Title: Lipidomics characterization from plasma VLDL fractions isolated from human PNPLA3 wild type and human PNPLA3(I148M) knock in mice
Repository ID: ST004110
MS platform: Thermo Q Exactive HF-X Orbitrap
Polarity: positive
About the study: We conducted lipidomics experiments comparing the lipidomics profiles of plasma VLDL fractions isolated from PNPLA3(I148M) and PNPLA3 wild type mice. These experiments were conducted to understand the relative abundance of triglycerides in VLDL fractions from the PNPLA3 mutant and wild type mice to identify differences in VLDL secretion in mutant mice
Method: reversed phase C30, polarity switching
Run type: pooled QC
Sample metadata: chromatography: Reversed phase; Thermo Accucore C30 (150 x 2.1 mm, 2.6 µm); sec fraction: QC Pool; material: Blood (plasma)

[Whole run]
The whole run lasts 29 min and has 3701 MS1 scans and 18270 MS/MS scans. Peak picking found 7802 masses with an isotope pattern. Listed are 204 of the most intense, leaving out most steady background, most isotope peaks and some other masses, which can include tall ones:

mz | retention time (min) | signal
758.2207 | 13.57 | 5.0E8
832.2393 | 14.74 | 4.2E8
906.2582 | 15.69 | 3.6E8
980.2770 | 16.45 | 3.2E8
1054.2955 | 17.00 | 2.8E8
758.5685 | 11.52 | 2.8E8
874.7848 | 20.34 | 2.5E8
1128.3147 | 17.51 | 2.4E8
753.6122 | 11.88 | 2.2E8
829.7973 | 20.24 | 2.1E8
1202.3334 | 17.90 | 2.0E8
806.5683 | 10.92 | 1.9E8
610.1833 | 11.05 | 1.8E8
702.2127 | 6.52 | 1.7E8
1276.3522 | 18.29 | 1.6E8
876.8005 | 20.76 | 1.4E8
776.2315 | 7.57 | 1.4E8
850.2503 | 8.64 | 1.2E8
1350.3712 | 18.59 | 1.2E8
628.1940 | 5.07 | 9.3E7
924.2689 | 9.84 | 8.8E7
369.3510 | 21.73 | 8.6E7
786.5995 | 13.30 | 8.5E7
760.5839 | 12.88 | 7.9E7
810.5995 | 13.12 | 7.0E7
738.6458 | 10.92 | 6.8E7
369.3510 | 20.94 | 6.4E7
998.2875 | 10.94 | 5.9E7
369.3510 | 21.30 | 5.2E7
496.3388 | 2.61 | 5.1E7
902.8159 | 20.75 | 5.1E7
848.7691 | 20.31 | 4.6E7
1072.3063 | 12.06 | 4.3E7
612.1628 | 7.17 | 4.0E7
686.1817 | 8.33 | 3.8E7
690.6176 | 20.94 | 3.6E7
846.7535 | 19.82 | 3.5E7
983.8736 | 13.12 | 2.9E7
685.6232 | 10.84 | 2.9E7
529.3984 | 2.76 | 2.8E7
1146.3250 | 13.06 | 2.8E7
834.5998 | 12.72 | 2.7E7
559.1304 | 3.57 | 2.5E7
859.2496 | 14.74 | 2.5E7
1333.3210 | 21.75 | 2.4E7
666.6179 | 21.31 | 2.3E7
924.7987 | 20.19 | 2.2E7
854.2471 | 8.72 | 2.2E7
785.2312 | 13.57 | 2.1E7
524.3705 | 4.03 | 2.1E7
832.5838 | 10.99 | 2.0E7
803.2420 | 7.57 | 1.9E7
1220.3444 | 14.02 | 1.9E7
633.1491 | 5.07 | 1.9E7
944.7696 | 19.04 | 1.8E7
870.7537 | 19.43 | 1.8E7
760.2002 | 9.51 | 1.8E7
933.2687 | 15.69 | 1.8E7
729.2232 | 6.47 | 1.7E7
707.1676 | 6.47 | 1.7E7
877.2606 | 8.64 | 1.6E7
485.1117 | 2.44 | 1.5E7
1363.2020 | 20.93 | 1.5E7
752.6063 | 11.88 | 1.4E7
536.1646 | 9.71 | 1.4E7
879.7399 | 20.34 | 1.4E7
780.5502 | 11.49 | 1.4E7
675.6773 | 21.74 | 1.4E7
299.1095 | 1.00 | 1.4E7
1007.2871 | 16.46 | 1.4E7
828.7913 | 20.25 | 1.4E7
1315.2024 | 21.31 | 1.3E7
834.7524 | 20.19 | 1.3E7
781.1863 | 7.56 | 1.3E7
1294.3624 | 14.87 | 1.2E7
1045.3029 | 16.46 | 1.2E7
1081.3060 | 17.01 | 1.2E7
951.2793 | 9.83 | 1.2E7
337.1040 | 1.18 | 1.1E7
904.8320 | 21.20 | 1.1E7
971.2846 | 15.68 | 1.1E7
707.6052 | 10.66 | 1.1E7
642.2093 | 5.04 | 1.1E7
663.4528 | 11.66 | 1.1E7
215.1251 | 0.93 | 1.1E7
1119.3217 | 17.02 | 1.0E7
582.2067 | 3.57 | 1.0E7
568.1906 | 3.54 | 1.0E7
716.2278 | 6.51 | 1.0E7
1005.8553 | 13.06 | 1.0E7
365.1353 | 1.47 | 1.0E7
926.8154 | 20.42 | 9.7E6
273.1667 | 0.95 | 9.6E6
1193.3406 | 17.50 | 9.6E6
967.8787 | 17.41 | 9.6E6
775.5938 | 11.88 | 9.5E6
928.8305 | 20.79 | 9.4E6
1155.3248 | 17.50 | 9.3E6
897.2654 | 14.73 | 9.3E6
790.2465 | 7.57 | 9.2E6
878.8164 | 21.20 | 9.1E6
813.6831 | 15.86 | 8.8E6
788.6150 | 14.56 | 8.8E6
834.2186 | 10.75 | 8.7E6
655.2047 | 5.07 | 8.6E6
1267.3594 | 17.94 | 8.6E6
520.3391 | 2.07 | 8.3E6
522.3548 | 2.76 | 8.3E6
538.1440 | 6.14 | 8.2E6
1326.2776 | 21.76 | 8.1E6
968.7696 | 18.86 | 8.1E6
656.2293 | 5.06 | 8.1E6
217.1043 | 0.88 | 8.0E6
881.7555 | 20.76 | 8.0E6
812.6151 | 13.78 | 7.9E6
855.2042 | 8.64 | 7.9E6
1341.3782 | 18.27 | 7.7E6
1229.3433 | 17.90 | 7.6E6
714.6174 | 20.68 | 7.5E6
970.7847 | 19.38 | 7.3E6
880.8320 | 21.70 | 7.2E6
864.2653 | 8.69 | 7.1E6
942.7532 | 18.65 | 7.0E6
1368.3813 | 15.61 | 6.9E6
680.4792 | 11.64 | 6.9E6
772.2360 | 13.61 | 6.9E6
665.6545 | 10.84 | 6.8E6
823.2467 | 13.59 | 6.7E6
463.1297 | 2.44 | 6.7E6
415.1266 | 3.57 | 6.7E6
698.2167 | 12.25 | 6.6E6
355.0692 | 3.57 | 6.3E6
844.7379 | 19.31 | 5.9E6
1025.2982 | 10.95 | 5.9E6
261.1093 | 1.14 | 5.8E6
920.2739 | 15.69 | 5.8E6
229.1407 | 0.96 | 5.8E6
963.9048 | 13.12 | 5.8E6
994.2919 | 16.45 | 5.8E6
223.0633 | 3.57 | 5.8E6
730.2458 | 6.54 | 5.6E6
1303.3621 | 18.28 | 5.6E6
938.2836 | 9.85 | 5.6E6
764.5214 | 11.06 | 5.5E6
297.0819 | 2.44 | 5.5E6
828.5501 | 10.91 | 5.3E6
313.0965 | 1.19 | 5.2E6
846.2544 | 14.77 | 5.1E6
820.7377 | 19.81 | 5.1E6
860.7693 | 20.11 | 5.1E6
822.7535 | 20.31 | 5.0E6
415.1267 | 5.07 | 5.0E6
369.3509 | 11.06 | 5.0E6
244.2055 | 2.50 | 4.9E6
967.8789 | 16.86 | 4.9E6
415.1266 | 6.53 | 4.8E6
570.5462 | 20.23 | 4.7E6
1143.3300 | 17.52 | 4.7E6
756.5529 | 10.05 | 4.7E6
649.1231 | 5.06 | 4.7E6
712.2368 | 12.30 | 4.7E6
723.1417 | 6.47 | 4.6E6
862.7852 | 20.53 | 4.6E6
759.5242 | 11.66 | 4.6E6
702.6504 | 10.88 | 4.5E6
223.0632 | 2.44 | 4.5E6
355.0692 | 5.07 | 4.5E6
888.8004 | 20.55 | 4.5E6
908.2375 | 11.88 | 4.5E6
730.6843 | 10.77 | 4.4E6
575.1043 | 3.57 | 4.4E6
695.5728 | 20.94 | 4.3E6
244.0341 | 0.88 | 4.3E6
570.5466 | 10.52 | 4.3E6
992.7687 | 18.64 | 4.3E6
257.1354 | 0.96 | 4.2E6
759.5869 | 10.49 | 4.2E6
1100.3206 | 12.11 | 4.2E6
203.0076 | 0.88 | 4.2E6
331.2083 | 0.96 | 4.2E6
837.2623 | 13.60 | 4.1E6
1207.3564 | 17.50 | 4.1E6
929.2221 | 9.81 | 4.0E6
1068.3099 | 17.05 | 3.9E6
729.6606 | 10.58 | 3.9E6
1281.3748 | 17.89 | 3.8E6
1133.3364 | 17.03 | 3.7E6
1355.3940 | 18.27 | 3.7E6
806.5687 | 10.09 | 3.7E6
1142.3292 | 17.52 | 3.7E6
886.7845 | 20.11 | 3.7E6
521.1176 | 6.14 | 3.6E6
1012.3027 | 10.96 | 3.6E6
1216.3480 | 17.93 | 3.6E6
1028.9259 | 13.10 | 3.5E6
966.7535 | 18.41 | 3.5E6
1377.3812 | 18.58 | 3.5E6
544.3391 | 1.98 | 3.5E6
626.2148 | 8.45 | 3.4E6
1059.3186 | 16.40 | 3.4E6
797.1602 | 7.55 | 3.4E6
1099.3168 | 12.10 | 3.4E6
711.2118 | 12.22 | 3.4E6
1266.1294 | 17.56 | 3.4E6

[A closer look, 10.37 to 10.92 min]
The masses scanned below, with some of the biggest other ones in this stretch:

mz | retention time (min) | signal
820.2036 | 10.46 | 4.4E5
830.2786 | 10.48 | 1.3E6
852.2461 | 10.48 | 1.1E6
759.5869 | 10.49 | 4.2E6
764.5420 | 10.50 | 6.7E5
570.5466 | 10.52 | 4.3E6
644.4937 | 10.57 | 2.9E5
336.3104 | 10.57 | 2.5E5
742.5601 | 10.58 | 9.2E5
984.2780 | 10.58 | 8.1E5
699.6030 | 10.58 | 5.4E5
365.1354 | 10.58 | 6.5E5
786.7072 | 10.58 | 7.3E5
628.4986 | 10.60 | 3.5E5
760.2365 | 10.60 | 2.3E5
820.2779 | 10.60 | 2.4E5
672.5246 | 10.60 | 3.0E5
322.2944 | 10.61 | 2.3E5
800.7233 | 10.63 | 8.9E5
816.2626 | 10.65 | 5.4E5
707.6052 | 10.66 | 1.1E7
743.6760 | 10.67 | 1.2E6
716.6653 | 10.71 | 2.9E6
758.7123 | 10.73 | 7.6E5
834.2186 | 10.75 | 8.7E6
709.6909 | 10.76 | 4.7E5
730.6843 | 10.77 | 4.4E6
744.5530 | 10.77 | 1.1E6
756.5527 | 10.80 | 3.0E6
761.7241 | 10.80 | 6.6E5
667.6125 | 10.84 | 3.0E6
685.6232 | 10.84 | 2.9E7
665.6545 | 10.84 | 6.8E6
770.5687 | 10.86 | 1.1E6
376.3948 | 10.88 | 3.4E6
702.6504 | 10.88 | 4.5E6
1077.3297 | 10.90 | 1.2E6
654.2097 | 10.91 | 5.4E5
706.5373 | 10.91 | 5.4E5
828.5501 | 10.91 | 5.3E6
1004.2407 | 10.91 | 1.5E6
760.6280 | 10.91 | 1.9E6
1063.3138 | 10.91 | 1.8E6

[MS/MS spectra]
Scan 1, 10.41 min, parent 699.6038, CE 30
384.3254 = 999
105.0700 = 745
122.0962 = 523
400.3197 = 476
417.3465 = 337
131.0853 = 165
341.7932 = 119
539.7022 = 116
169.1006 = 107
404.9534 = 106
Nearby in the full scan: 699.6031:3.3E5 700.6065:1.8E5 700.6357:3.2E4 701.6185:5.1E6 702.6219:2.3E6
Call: Low-mass fragments fit 131.0853 C10H11+, 122.0962 C8H12N+, 105.0700 C8H9+. Tentative formulas, best first: C44H79N2O4+, score 0.11.

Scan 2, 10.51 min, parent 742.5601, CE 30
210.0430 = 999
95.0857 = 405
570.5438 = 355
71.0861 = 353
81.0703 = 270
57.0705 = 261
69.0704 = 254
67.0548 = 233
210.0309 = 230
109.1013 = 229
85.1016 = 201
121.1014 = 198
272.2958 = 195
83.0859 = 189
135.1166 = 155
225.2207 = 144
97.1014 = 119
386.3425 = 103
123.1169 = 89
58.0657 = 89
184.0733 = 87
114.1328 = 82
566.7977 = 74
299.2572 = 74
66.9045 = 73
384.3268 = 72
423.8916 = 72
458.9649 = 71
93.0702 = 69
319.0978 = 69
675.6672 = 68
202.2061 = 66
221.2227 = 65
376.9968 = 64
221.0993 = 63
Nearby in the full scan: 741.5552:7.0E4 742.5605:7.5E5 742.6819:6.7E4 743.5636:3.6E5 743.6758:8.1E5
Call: Low-mass fragments fit 135.1166 C10H15+, 123.1169 C9H15+, 121.1014 C9H13+, 109.1013 C8H13+, 97.1014 C7H13+, 95.0857 C7H11+, 93.0702 C7H9+, 85.1016 C6H13+, 83.0859 C6H11+, 81.0703 C6H9+, 71.0861 C5H11+, 69.0704 C5H9+, 67.0548 C5H7+, 58.0657 C3H8N+.

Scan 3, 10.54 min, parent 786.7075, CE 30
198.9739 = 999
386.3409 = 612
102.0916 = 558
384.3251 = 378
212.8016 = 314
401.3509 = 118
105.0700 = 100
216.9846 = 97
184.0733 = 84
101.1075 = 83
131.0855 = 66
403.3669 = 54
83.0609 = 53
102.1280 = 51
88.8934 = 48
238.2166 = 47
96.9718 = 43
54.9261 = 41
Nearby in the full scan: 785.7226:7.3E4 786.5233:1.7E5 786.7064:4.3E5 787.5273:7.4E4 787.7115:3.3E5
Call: Low-mass fragments fit 131.0855 C10H11+, 105.0700 C8H9+, 102.1280 C6H16N+, 102.0916 C5H12NO+, 101.1075 C5H13N2+, 83.0609 C4H7N2+.

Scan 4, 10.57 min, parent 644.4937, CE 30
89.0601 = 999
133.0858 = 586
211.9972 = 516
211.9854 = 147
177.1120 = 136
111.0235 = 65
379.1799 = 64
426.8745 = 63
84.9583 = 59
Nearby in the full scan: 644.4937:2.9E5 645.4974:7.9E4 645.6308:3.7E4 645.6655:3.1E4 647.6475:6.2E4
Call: Tentatively CCCCCCCCCCCCOCCOCCOCCOCCOCCOCCOCCOCCOCCOCCO or a related isomer (C32H66O11, [M+NH4]+). Class: Organooxygen compounds.
Assigned peaks:
177.1120 C8H17O4+
133.0858 C6H13O3+
89.0601 C4H9O2+
Possible structures for C32H66O11 [M+NH4]+ (probability):
CCCCCCCCCCCCOCCOCCOCCOCCOCCOCCOCCOCCOCCOCCO, p=0.36
something else, p=0.64

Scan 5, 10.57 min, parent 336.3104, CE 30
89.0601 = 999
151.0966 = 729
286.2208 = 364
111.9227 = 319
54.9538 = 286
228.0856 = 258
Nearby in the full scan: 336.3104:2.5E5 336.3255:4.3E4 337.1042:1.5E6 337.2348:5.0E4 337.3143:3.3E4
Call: Tentatively Triethylene Glycol Monododecyl Ether, CCCCCCCCCCCCOCCOCCOCCO or a related isomer (C18H38O4, [M+NH4]+). A better scan would help confirm this.
Assigned peaks:
151.0966 C6H15O4+

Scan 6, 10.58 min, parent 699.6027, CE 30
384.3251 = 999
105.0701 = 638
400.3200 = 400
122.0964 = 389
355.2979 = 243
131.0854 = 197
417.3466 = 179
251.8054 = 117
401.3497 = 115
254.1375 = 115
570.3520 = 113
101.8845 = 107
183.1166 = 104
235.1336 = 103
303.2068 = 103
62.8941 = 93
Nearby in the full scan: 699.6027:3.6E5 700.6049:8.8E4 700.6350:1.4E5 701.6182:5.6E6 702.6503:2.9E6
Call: Low-mass fragments fit 131.0854 C10H11+, 122.0964 C8H12N+, 105.0701 C8H9+.

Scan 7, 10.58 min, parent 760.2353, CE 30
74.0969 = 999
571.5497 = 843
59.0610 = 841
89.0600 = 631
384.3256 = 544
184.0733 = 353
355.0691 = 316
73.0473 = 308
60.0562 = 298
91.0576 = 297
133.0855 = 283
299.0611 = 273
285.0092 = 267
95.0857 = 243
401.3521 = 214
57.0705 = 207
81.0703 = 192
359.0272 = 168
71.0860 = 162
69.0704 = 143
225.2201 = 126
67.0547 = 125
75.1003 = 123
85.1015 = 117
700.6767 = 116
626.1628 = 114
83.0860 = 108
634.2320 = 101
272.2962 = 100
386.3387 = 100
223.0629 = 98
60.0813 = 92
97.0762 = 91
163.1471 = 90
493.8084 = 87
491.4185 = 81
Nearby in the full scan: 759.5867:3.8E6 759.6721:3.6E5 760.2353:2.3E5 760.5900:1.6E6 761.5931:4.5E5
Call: Low-mass fragments fit 97.0762 C5H9N2+, 95.0857 C7H11+, 89.0600 C4H9O2+, 85.1015 C6H13+, 83.0860 C6H11+, 81.0703 C6H9+, 74.0969 C4H12N+, 71.0860 C5H11+, 69.0704 C5H9+, 67.0547 C5H7+, 60.0813 C3H10N+. Possible markers: 89.0600 (polyethylene glycol unit). The spectrum may be mixed.

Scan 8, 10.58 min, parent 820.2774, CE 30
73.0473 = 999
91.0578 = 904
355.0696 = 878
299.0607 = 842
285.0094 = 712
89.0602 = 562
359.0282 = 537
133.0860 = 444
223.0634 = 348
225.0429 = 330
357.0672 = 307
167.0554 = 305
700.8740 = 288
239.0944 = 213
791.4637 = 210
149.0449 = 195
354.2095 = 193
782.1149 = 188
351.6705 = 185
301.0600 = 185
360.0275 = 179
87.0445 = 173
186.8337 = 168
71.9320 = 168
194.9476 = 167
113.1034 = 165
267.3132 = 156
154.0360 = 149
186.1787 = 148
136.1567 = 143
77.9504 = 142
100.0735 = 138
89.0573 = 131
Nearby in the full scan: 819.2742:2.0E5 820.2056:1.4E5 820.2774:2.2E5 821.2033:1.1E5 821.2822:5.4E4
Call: Low-mass fragments fit 149.0449 C5H9O5+, 133.0860 C6H13O3+, 89.0602 C4H9O2+, 87.0445 C4H7O2+. Possible markers: 133.0860 (polyethylene glycol unit), 89.0602 (polyethylene glycol unit).

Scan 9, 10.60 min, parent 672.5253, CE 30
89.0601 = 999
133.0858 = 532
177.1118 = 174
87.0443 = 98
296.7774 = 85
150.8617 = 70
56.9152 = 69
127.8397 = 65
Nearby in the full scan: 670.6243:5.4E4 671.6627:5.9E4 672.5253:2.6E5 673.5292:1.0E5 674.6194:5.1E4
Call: C34H74NO11+; most likely C34H70O11 as [M+NH4]+. No structure assigned. Class: Organooxygen compounds.
Assigned peaks:
177.1118 C8H17O4+
133.0858 C6H13O3+
89.0601 C4H9O2+
87.0443 C4H7O2+
Possible structures for C34H70O11 [M+NH4]+ (probability):
CCCCCCCCCCCCCCOCCOCCOCCOCCOCCOCCOCCOCCOCCOCCO, p=0.28
CCCCCCCCCCCCC(C)OCCOCCOCCOCCOCCOCCOCCOCCOCCOCCO (in silico), p=0.05
something else, p=0.67

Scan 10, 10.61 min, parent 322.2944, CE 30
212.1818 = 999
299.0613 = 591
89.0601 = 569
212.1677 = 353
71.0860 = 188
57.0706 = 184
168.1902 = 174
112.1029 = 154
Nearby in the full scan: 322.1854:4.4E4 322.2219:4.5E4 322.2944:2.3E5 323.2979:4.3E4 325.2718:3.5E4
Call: Low-mass fragments fit 89.0601 C4H9O2+, 71.0860 C5H11+. Possible markers: 89.0601 (polyethylene glycol unit).

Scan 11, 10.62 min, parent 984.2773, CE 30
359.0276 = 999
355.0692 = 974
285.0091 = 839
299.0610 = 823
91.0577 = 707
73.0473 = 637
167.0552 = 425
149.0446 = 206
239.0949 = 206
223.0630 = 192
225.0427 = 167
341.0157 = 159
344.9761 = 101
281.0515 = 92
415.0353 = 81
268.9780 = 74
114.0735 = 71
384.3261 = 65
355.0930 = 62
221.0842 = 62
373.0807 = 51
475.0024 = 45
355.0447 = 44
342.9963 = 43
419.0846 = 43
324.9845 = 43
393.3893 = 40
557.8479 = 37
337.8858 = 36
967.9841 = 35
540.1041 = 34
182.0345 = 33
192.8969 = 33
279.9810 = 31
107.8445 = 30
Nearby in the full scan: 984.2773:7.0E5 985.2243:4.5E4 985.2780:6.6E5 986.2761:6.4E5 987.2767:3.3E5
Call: Likely siloxane background ion.

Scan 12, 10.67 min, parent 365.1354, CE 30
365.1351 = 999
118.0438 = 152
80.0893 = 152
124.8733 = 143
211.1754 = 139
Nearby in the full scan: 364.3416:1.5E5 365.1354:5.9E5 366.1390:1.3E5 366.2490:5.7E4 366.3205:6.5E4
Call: Best ion formula, uncertain: C20H22NaO5+. Another ion of the same compound would help confirm this.

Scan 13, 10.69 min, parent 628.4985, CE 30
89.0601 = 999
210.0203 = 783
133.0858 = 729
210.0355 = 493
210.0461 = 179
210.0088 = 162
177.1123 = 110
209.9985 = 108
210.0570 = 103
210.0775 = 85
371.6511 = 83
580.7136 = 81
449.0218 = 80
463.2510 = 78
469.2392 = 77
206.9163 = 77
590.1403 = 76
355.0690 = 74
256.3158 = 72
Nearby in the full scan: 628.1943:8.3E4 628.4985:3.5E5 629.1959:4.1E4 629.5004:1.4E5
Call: C32H70NO10+; most likely C32H66O10 as [M+NH4]+. No structure assigned.
Assigned peaks:
177.1123 C8H17O4+
133.0858 C6H13O3+
89.0601 C4H9O2+
Possible structures for C32H66O10 [M+NH4]+ (probability):
CCCCCCCCCCCCCCOCCOCCOCCOCCOCCOCCOCCOCCOCCO, p=0.41
CCCCCCCCOCCOCCOCCOCCOCCOCCOCCOCCOCCOCCCCCC, p=0.06
CCCCCCCOCCOCCOCCOCCOCCOCCOCCOCCOCCOCCCCCCC, p=0.06
something else, p=0.47

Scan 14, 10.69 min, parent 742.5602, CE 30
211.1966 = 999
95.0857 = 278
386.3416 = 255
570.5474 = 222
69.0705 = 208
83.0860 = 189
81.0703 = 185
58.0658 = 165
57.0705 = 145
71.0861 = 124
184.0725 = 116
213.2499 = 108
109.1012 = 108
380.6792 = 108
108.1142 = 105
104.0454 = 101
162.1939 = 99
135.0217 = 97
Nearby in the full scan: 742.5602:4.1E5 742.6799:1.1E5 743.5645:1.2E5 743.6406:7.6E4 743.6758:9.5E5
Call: Low-mass fragments fit 109.1012 C8H13+, 95.0857 C7H11+, 83.0860 C6H11+, 81.0703 C6H9+, 71.0861 C5H11+, 69.0705 C5H9+.

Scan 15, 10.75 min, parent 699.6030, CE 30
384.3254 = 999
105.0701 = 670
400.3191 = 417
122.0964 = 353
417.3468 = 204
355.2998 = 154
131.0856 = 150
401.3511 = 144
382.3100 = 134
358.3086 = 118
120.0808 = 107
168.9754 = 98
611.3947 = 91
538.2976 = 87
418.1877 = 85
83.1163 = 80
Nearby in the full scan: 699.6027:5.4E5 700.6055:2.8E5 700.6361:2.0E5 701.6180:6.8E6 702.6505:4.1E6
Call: Best ion formula, uncertain: C44H79N2O4+.
Assigned peaks:
417.3468 C26H45N2O2+
384.3254 C26H42NO+
382.3100 C26H40NO+
355.2998 C25H39O+
131.0856 C10H11+
122.0964 C8H12N+
120.0808 C8H10N+
105.0701 C8H9+
Possible structures for C44H78N2O4 [M+H]+ (probability):
CCCCCCC(O)CC=CCCCCCCCC(=O)NCc1cccc(CNC(=O)CCCCCCCCCCC(O)CCCCCC)c1 (in silico), p=0.15
something else, p=0.85

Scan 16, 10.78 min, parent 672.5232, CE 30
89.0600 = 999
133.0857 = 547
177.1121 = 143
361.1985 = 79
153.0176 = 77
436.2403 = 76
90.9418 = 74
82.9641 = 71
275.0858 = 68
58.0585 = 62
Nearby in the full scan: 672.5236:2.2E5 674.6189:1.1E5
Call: C34H74NO11+; most likely C34H70O11 as [M+NH4]+. No structure assigned. Class: Organooxygen compounds.
Assigned peaks:
177.1121 C8H17O4+
153.0176 C7H5O4+
133.0857 C6H13O3+
89.0600 C4H9O2+
Possible structures for C34H70O11 [M+NH4]+ (probability):
CCCCCCCCCCCCCCOCCOCCOCCOCCOCCOCCOCCOCCOCCOCCO, p=0.28
CCCCCCCCCCCCC(C)OCCOCCOCCOCCOCCOCCOCCOCCOCCOCCO (in silico), p=0.05
something else, p=0.67

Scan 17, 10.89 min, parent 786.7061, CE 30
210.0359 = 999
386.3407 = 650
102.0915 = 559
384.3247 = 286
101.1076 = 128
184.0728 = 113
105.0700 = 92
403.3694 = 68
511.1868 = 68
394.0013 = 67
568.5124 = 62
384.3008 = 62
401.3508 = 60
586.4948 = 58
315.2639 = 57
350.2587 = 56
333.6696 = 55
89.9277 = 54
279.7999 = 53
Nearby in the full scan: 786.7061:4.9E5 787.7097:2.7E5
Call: Low-mass fragments fit 105.0700 C8H9+, 102.0915 C5H12NO+, 101.1076 C5H13N2+.

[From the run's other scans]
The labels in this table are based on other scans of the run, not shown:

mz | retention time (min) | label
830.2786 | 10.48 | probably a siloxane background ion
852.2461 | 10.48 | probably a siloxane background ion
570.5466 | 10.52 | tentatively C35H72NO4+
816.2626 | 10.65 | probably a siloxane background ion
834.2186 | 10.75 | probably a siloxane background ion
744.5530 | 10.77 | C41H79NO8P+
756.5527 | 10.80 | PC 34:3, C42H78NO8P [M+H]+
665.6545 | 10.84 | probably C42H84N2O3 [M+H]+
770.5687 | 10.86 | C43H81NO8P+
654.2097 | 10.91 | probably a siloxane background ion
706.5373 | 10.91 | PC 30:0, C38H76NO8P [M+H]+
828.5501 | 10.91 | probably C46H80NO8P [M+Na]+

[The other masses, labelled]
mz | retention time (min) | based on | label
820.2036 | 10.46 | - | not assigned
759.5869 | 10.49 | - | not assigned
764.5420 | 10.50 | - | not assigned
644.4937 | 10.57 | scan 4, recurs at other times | tentatively CCCCCCCCCCCCOCCOCCOCCOCCOCCOCCOCCOCCOCCOCCO or an isomer, C32H66O11 [M+NH4]+, usually a lab contaminant (perhaps background, or a peak's tail)
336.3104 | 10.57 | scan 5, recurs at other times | tentatively Triethylene Glycol Monododecyl Ether or an isomer, C18H38O4 [M+NH4]+, usually a lab contaminant (perhaps background, or a peak's tail)
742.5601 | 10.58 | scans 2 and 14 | not assigned
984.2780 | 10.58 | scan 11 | probably a siloxane background ion
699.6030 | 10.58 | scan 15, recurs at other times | tentatively C44H79N2O4+ (perhaps background, or a peak's tail)
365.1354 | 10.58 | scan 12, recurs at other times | tentatively C20H22NaO5+ (perhaps background, or a peak's tail)
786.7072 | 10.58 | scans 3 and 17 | not assigned
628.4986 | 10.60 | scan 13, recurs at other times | probably C32H66O10 [M+NH4]+ (perhaps background, or a peak's tail)
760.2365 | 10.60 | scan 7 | not assigned
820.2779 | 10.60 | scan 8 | not assigned
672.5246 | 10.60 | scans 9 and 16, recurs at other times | probably C34H70O11 [M+NH4]+ (perhaps background, or a peak's tail)
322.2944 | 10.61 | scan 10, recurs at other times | not assigned (perhaps background, or a peak's tail)
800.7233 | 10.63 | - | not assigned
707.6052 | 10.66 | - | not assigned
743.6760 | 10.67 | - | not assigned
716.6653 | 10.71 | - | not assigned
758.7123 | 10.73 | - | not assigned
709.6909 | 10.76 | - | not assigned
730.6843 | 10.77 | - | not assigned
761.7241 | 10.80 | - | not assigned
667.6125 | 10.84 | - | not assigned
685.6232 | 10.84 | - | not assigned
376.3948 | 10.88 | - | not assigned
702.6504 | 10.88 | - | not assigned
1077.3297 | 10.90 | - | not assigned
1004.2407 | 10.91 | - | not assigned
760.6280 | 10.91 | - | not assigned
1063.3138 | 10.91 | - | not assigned